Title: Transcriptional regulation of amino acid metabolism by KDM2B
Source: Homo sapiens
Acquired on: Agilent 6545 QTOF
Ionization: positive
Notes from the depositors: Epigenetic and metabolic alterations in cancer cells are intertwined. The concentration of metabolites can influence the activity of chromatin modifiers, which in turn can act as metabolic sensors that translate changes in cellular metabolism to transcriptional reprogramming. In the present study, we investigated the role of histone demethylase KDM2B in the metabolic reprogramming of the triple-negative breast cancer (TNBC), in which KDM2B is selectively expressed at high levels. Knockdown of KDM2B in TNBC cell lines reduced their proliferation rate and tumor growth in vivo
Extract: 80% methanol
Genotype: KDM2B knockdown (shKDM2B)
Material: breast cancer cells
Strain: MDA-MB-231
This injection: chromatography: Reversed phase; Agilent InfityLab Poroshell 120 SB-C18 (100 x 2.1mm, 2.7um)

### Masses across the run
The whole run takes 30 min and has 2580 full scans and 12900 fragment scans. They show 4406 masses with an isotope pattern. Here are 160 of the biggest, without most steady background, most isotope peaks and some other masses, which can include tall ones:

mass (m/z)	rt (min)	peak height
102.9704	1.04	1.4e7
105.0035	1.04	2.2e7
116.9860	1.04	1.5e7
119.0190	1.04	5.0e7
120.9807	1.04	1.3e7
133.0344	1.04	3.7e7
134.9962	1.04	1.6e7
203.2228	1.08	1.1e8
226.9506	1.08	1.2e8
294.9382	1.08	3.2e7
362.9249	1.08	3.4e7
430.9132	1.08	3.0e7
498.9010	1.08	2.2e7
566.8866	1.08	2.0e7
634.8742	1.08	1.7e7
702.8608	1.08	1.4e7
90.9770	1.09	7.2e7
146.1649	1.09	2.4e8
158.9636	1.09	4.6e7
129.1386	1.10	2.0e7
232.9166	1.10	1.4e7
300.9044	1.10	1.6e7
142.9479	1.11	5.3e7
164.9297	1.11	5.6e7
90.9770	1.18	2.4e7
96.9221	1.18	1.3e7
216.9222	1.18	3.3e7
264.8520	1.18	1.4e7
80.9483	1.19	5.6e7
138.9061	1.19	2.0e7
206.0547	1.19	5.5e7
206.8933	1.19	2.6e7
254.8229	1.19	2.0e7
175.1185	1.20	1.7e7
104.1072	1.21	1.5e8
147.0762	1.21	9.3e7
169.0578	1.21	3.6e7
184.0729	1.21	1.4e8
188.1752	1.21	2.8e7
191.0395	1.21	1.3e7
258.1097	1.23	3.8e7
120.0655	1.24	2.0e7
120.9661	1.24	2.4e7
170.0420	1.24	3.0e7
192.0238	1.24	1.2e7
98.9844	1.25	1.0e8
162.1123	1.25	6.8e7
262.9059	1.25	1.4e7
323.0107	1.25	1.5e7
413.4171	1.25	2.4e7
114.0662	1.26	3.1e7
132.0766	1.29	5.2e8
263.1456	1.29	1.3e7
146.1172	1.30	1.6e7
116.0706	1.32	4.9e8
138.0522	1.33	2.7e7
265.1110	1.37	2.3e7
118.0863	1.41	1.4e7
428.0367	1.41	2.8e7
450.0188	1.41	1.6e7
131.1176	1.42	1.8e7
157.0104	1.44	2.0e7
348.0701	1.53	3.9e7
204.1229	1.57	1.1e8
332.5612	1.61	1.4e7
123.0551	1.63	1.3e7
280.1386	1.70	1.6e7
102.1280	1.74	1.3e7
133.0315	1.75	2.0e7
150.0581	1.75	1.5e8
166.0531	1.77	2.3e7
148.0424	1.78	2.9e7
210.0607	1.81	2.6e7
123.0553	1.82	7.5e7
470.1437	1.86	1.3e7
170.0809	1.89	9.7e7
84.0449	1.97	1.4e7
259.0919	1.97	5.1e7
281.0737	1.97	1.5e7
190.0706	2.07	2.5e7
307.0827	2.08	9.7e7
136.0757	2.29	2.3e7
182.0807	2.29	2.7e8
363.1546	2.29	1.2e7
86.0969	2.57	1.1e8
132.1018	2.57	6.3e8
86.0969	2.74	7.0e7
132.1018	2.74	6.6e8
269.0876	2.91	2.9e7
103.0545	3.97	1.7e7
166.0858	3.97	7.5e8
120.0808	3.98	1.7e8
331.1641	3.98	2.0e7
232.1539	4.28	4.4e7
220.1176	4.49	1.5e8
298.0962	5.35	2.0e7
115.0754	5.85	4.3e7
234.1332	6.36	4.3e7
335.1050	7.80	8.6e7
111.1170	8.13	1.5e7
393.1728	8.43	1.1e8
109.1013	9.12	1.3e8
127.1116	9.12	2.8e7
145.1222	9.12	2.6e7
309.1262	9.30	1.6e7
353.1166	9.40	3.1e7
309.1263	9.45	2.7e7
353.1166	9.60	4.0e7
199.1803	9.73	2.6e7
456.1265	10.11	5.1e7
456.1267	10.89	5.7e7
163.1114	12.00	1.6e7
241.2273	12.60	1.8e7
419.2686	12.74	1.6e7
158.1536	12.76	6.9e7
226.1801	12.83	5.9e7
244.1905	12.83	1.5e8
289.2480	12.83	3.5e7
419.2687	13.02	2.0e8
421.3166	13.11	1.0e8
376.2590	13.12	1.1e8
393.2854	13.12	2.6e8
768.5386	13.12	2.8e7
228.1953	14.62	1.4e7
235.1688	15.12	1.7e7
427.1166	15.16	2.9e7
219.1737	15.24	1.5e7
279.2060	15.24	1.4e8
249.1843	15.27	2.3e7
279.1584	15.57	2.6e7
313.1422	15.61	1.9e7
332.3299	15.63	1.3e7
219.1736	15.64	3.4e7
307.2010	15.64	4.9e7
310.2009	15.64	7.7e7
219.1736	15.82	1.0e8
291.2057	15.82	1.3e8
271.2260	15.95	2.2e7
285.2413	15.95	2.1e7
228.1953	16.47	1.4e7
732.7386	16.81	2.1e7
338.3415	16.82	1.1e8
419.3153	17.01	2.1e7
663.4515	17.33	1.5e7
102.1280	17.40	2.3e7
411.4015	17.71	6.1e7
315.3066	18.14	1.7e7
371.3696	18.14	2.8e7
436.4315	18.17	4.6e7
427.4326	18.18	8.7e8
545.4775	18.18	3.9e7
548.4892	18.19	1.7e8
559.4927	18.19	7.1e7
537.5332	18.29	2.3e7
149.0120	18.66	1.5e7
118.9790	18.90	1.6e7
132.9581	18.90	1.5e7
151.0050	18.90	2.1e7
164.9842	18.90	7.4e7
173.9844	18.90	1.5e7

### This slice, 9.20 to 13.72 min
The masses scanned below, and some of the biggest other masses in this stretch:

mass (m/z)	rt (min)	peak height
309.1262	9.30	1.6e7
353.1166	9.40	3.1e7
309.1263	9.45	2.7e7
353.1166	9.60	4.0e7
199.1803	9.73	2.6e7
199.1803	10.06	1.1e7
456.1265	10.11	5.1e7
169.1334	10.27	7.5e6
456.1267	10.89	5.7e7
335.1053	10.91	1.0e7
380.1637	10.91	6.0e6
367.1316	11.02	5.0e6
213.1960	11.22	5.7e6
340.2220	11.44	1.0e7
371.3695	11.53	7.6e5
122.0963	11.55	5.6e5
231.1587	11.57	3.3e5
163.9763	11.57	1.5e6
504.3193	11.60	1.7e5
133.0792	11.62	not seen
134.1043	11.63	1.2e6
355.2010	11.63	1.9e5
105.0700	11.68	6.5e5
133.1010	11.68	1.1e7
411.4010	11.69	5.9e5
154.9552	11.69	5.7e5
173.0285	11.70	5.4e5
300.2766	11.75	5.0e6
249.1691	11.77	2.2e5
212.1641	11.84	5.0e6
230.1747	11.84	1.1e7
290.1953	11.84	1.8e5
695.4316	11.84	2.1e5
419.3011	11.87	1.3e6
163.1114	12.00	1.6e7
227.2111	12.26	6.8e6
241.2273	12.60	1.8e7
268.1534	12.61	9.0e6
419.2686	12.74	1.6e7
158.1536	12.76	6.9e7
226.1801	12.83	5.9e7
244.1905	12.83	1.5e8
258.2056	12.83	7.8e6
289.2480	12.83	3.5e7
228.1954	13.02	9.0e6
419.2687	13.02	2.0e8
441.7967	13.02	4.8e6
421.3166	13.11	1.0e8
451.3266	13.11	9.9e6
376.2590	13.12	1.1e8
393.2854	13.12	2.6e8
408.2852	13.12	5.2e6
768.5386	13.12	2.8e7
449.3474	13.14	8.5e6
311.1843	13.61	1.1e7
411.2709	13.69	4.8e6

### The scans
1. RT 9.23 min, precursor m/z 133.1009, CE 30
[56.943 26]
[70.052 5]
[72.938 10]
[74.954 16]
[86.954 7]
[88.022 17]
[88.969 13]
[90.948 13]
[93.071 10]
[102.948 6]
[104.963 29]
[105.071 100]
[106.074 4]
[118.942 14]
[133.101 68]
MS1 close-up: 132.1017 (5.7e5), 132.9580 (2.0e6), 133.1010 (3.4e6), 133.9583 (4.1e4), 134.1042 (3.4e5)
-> Ion formula C10H13+; adduct and structure open.

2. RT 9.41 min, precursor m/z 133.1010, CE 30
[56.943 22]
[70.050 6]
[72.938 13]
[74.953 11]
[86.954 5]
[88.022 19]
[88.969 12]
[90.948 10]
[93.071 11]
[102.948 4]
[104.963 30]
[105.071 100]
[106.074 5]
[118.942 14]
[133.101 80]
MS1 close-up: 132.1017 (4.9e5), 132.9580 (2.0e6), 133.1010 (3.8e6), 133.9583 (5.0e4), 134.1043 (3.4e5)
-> Ion formula C10H13+; adduct and structure open.

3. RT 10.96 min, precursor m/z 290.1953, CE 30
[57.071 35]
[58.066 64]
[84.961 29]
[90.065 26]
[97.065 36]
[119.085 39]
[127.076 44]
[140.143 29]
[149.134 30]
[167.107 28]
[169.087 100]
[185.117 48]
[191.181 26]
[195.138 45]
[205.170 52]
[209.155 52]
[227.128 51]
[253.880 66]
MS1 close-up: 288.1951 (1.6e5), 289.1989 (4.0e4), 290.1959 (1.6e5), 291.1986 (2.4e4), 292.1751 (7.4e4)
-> Best ion formula, uncertain: C14H28NO5+. This spectrum alone may not be enough to confirm it.

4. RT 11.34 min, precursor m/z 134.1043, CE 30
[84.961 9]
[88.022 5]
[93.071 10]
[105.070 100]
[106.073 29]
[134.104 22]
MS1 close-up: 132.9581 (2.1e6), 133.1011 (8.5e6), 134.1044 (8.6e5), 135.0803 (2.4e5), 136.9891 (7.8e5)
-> Ion formula C10H13+; adduct and structure open. What was isolated is the M+1 isotope of that ion. (p = 0.97)

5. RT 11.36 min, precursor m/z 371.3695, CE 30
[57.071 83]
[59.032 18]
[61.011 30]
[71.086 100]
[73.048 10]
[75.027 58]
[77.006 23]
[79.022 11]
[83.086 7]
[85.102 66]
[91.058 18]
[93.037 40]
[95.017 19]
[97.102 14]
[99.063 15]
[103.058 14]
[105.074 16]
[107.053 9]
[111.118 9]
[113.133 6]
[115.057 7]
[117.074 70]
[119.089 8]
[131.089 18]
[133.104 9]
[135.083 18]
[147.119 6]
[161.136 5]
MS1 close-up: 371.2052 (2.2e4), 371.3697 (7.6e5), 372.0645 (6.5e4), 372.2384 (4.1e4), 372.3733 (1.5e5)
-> Fragments with one fitting formula: 113.133 C8H17+, 111.118 C8H15+, 97.102 C7H13+, 85.102 C6H13+, 83.086 C6H11+, 71.086 C5H11+. Formula: undetermined. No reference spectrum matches.

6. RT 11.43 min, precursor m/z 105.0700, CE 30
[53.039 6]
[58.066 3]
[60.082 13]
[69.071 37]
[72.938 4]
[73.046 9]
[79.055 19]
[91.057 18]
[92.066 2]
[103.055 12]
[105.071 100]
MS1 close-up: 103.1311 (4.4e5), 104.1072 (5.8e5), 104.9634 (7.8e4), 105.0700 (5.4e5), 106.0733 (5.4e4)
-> Best ion formula, uncertain: C8H9+.

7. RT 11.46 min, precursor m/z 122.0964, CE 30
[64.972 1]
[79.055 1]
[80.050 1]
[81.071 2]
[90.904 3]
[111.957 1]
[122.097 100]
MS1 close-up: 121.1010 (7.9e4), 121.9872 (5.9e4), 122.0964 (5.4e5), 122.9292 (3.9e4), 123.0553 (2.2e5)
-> Ion formula C8H12N+; adduct and structure open. (p = 0.99).
Annotated peaks:
- 79.055 = C6H7+ loss of C2H5N
- 80.050 = C5H6N+ loss of C3H6
- 81.071 = C6H9+ loss of C2H3N
- 122.097 = precursor

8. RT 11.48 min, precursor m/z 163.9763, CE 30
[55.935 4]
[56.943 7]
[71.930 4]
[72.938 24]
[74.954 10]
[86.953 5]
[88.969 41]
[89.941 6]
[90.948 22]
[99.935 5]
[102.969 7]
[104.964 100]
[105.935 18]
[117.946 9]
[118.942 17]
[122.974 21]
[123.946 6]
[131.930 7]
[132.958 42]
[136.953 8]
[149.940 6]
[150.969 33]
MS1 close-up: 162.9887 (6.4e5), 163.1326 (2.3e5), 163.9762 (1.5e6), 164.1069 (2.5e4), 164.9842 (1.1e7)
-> Likely inorganic or metal-containing ion. (p = 0.80)

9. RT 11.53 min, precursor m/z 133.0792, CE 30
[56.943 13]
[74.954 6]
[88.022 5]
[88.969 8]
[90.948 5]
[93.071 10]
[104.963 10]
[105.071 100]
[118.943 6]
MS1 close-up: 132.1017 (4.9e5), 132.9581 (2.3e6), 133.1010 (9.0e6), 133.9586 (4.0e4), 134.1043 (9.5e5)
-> Best ion formula, uncertain: C5H13N2S+. Some main peaks are unassigned, so the spectrum may be mixed.

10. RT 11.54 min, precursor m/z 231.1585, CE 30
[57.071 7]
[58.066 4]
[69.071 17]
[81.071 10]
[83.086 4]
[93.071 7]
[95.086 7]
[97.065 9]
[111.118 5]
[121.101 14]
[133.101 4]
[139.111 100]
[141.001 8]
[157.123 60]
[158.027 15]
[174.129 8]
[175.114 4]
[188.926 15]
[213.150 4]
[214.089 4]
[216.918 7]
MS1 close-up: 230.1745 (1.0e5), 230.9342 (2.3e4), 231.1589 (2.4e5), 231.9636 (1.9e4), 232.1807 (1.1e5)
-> Best ion formula, uncertain: C12H23O4+. Another ion of the same compound would help confirm this. (p = 0.63).
Annotated peaks:
- 57.071 = C4H9+ loss of C8H14O4
- 69.071 = C5H9+ loss of C7H14O4
- 81.071 = C6H9+ loss of C6H14O4
- 83.086 = C6H11+ loss of C6H12O4
- 93.071 = C7H9+
- 95.086 = C7H11+ loss of C5H12O4
- 97.065 = C6H9O+ loss of C6H14O3
- 111.118 = C8H15+ loss of C4H8O4
- 121.101 = C9H13+
- 133.101 = C10H13+
- 139.111 = C9H15O+ loss of C3H8O3
- 157.123 = C9H17O2+ loss of C3H6O2
- 213.150 = C12H21O3+ loss of H2O

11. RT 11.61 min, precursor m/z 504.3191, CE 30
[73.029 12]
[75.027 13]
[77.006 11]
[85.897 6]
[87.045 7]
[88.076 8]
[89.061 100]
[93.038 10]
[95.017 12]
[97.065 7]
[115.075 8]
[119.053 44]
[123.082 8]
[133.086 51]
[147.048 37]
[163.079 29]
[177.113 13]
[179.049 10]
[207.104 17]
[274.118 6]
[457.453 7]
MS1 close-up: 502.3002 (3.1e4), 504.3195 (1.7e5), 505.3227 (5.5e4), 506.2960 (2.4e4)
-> Fragments with one fitting formula: 133.086 C6H13O3+, 97.065 C6H9O+, 89.061 C4H9O2+, 88.076 C4H10NO+, 73.029 C3H5O2+. Formula: undetermined. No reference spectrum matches.

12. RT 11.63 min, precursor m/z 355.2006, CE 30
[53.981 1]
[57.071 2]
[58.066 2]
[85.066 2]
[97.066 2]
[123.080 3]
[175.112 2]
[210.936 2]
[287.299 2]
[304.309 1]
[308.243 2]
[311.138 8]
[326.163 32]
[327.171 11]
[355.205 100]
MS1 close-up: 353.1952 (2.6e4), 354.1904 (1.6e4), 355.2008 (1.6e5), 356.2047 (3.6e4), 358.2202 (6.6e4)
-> Best ion formula, uncertain: C21H27N2O3+. (p = 0.66).
Annotated peaks:
- 57.071 = C4H9+
- 58.066 = C3H8N+
- 85.066 = C5H9O+
- 123.080 = C8H11O+
- 175.112 = C12H15O+ loss of C9H12N2O2
- 326.163 = C19H22N2O3+•
- 327.171 = C19H23N2O3+ loss of C2H4
- 355.205 = precursor

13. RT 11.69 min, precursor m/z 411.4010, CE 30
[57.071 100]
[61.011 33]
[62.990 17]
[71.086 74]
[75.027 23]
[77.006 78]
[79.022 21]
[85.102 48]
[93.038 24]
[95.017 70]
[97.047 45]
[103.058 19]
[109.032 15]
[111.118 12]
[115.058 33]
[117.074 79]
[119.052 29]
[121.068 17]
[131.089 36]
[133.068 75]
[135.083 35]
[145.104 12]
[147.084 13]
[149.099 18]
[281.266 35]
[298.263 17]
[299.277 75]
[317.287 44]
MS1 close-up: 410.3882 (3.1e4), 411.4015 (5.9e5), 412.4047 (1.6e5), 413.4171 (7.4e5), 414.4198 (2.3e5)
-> Fragments with one fitting formula: 111.118 C8H15+, 85.102 C6H13+, 71.086 C5H11+. Formula: undetermined. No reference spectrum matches.

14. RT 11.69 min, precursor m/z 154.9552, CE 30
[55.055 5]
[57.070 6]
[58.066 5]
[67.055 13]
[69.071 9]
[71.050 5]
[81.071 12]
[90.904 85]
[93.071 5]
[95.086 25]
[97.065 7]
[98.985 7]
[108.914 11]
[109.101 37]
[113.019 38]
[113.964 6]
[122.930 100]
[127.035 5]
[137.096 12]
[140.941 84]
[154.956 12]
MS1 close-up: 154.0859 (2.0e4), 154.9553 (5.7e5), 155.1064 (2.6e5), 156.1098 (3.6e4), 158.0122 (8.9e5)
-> Mass differences fit CH4O to 122.930, C2H6O to 108.914. Formula: undetermined. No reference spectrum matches.

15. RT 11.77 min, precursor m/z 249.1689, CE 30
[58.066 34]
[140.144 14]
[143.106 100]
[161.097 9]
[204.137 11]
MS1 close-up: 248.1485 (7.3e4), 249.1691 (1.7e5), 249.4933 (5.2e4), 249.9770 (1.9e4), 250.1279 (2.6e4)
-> Ion formula C12H25O5+; adduct and structure open. Another ion of the same compound would help confirm this.

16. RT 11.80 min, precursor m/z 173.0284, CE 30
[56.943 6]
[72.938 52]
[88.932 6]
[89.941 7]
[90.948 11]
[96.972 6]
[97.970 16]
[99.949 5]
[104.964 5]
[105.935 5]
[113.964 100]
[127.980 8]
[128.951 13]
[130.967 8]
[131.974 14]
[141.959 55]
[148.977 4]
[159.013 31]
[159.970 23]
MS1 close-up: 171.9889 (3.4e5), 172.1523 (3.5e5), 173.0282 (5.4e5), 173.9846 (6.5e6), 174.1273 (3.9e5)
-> Likely inorganic or metal-containing ion. (p = 0.80)

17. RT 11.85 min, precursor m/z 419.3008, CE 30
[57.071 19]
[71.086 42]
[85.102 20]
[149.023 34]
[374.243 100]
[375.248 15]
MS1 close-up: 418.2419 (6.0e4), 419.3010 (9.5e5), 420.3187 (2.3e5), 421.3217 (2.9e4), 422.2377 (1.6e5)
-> Fragments with one fitting formula: 85.102 C6H13+, 71.086 C5H11+. Formula: undetermined. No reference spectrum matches.

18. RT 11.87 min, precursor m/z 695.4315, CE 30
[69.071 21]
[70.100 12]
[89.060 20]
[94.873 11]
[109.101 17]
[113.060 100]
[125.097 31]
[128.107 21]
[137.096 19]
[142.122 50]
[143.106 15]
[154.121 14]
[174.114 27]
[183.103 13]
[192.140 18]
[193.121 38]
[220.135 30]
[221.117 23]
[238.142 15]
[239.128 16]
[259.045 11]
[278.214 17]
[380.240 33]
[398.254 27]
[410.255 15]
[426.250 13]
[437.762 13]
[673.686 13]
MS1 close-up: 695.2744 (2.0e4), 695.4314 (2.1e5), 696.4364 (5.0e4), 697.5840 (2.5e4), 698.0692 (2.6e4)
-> Fragments with one fitting formula: 137.096 C9H13O+, 125.097 C8H13O+, 113.060 C6H9O2+, 109.101 C8H13+, 89.060 C4H9O2+, 69.071 C5H9+. Formula: undetermined. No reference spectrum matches.

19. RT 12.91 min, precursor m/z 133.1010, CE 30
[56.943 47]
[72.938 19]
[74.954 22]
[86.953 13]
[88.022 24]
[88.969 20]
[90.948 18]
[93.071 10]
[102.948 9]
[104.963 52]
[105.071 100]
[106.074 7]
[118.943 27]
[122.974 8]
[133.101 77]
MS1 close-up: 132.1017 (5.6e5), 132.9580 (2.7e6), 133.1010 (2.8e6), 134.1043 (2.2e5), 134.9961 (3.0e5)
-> Likely inorganic or metal-containing ion. (p = 0.80)

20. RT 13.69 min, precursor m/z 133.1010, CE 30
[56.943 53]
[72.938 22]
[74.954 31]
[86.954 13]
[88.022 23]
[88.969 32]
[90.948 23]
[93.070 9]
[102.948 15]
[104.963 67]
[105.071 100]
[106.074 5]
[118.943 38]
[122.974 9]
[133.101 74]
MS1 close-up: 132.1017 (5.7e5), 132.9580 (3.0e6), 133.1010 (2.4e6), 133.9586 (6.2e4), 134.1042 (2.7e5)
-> Likely inorganic or metal-containing ion. (p = 0.80) The spectrum may be mixed.

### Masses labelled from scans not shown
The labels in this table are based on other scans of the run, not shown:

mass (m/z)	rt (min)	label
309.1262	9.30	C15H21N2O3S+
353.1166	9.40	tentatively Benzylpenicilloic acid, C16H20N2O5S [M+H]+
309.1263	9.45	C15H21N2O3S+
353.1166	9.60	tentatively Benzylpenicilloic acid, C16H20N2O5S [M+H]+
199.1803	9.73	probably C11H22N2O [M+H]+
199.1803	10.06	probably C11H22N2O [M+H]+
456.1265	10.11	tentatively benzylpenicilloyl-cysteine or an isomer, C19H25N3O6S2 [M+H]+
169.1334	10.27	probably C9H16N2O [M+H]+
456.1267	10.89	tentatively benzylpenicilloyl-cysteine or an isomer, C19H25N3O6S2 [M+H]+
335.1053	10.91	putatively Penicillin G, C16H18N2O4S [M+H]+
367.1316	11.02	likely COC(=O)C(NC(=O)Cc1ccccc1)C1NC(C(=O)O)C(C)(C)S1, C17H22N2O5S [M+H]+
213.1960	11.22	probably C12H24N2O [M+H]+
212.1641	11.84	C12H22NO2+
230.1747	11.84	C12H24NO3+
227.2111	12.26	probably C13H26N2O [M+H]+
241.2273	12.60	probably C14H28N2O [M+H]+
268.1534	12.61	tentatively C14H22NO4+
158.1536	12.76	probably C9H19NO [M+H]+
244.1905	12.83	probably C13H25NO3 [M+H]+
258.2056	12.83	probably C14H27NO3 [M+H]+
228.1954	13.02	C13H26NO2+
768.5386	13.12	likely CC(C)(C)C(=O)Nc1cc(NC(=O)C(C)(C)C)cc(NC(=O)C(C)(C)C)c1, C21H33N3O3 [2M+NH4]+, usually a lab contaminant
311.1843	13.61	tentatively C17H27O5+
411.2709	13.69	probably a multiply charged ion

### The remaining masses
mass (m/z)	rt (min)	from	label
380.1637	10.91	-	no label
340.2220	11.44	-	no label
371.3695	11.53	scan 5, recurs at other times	no label (perhaps background, or a peak's tail)
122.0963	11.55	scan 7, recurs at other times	C8H12N+ (perhaps background, or a peak's tail)
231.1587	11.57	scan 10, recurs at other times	tentatively C12H23O4+ (perhaps background, or a peak's tail)
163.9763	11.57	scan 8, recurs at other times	probably an inorganic or metal-containing ion (perhaps background, or a peak's tail)
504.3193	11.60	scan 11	no label
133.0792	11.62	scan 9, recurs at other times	tentatively C5H13N2S+ (the spectrum may be mixed) (not in the survey scan, so doubtful) (perhaps background, or a peak's tail)
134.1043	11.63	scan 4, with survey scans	probably an isotope peak of 133.1010
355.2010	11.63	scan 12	tentatively C21H27N2O3+
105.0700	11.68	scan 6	tentatively C8H9+
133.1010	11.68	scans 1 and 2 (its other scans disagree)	probably C10H13+
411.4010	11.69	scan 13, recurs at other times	no label (perhaps background, or a peak's tail)
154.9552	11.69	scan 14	no label
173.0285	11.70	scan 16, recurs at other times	probably an inorganic or metal-containing ion (perhaps background, or a peak's tail)
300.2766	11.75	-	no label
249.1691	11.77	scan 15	probably C12H25O5+
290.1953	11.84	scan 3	tentatively C14H28NO5+
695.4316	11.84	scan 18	no label
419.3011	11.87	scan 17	no label
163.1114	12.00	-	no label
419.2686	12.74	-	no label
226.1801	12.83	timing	probably [M+H-H2O]+ of the molecule that gives 244.1905 (C13H25NO3)
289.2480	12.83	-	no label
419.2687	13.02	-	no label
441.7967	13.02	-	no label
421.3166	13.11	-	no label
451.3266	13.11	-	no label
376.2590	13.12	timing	probably [M+H]+ of the molecule that gives 768.5386 (C21H33N3O3), usually a lab contaminant
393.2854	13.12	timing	probably [M+NH4]+ of the molecule that gives 768.5386 (C21H33N3O3), usually a lab contaminant
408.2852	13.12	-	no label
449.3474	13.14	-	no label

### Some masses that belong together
- At 12.83 min, 2 masses probably come from one molecule, C13H25NO3: 244.1905 [M+H]+ and 226.1801 [M+H-H2O]+.
- At 13.12 min, 3 masses probably come from one molecule, likely CC(C)(C)C(=O)Nc1cc(NC(=O)C(C)(C)C)cc(NC(=O)C(C)(C)C)c1 (C21H33N3O3), usually a lab contaminant: 768.5386 [2M+NH4]+, 376.2590 [M+H]+ and 393.2854 [M+NH4]+.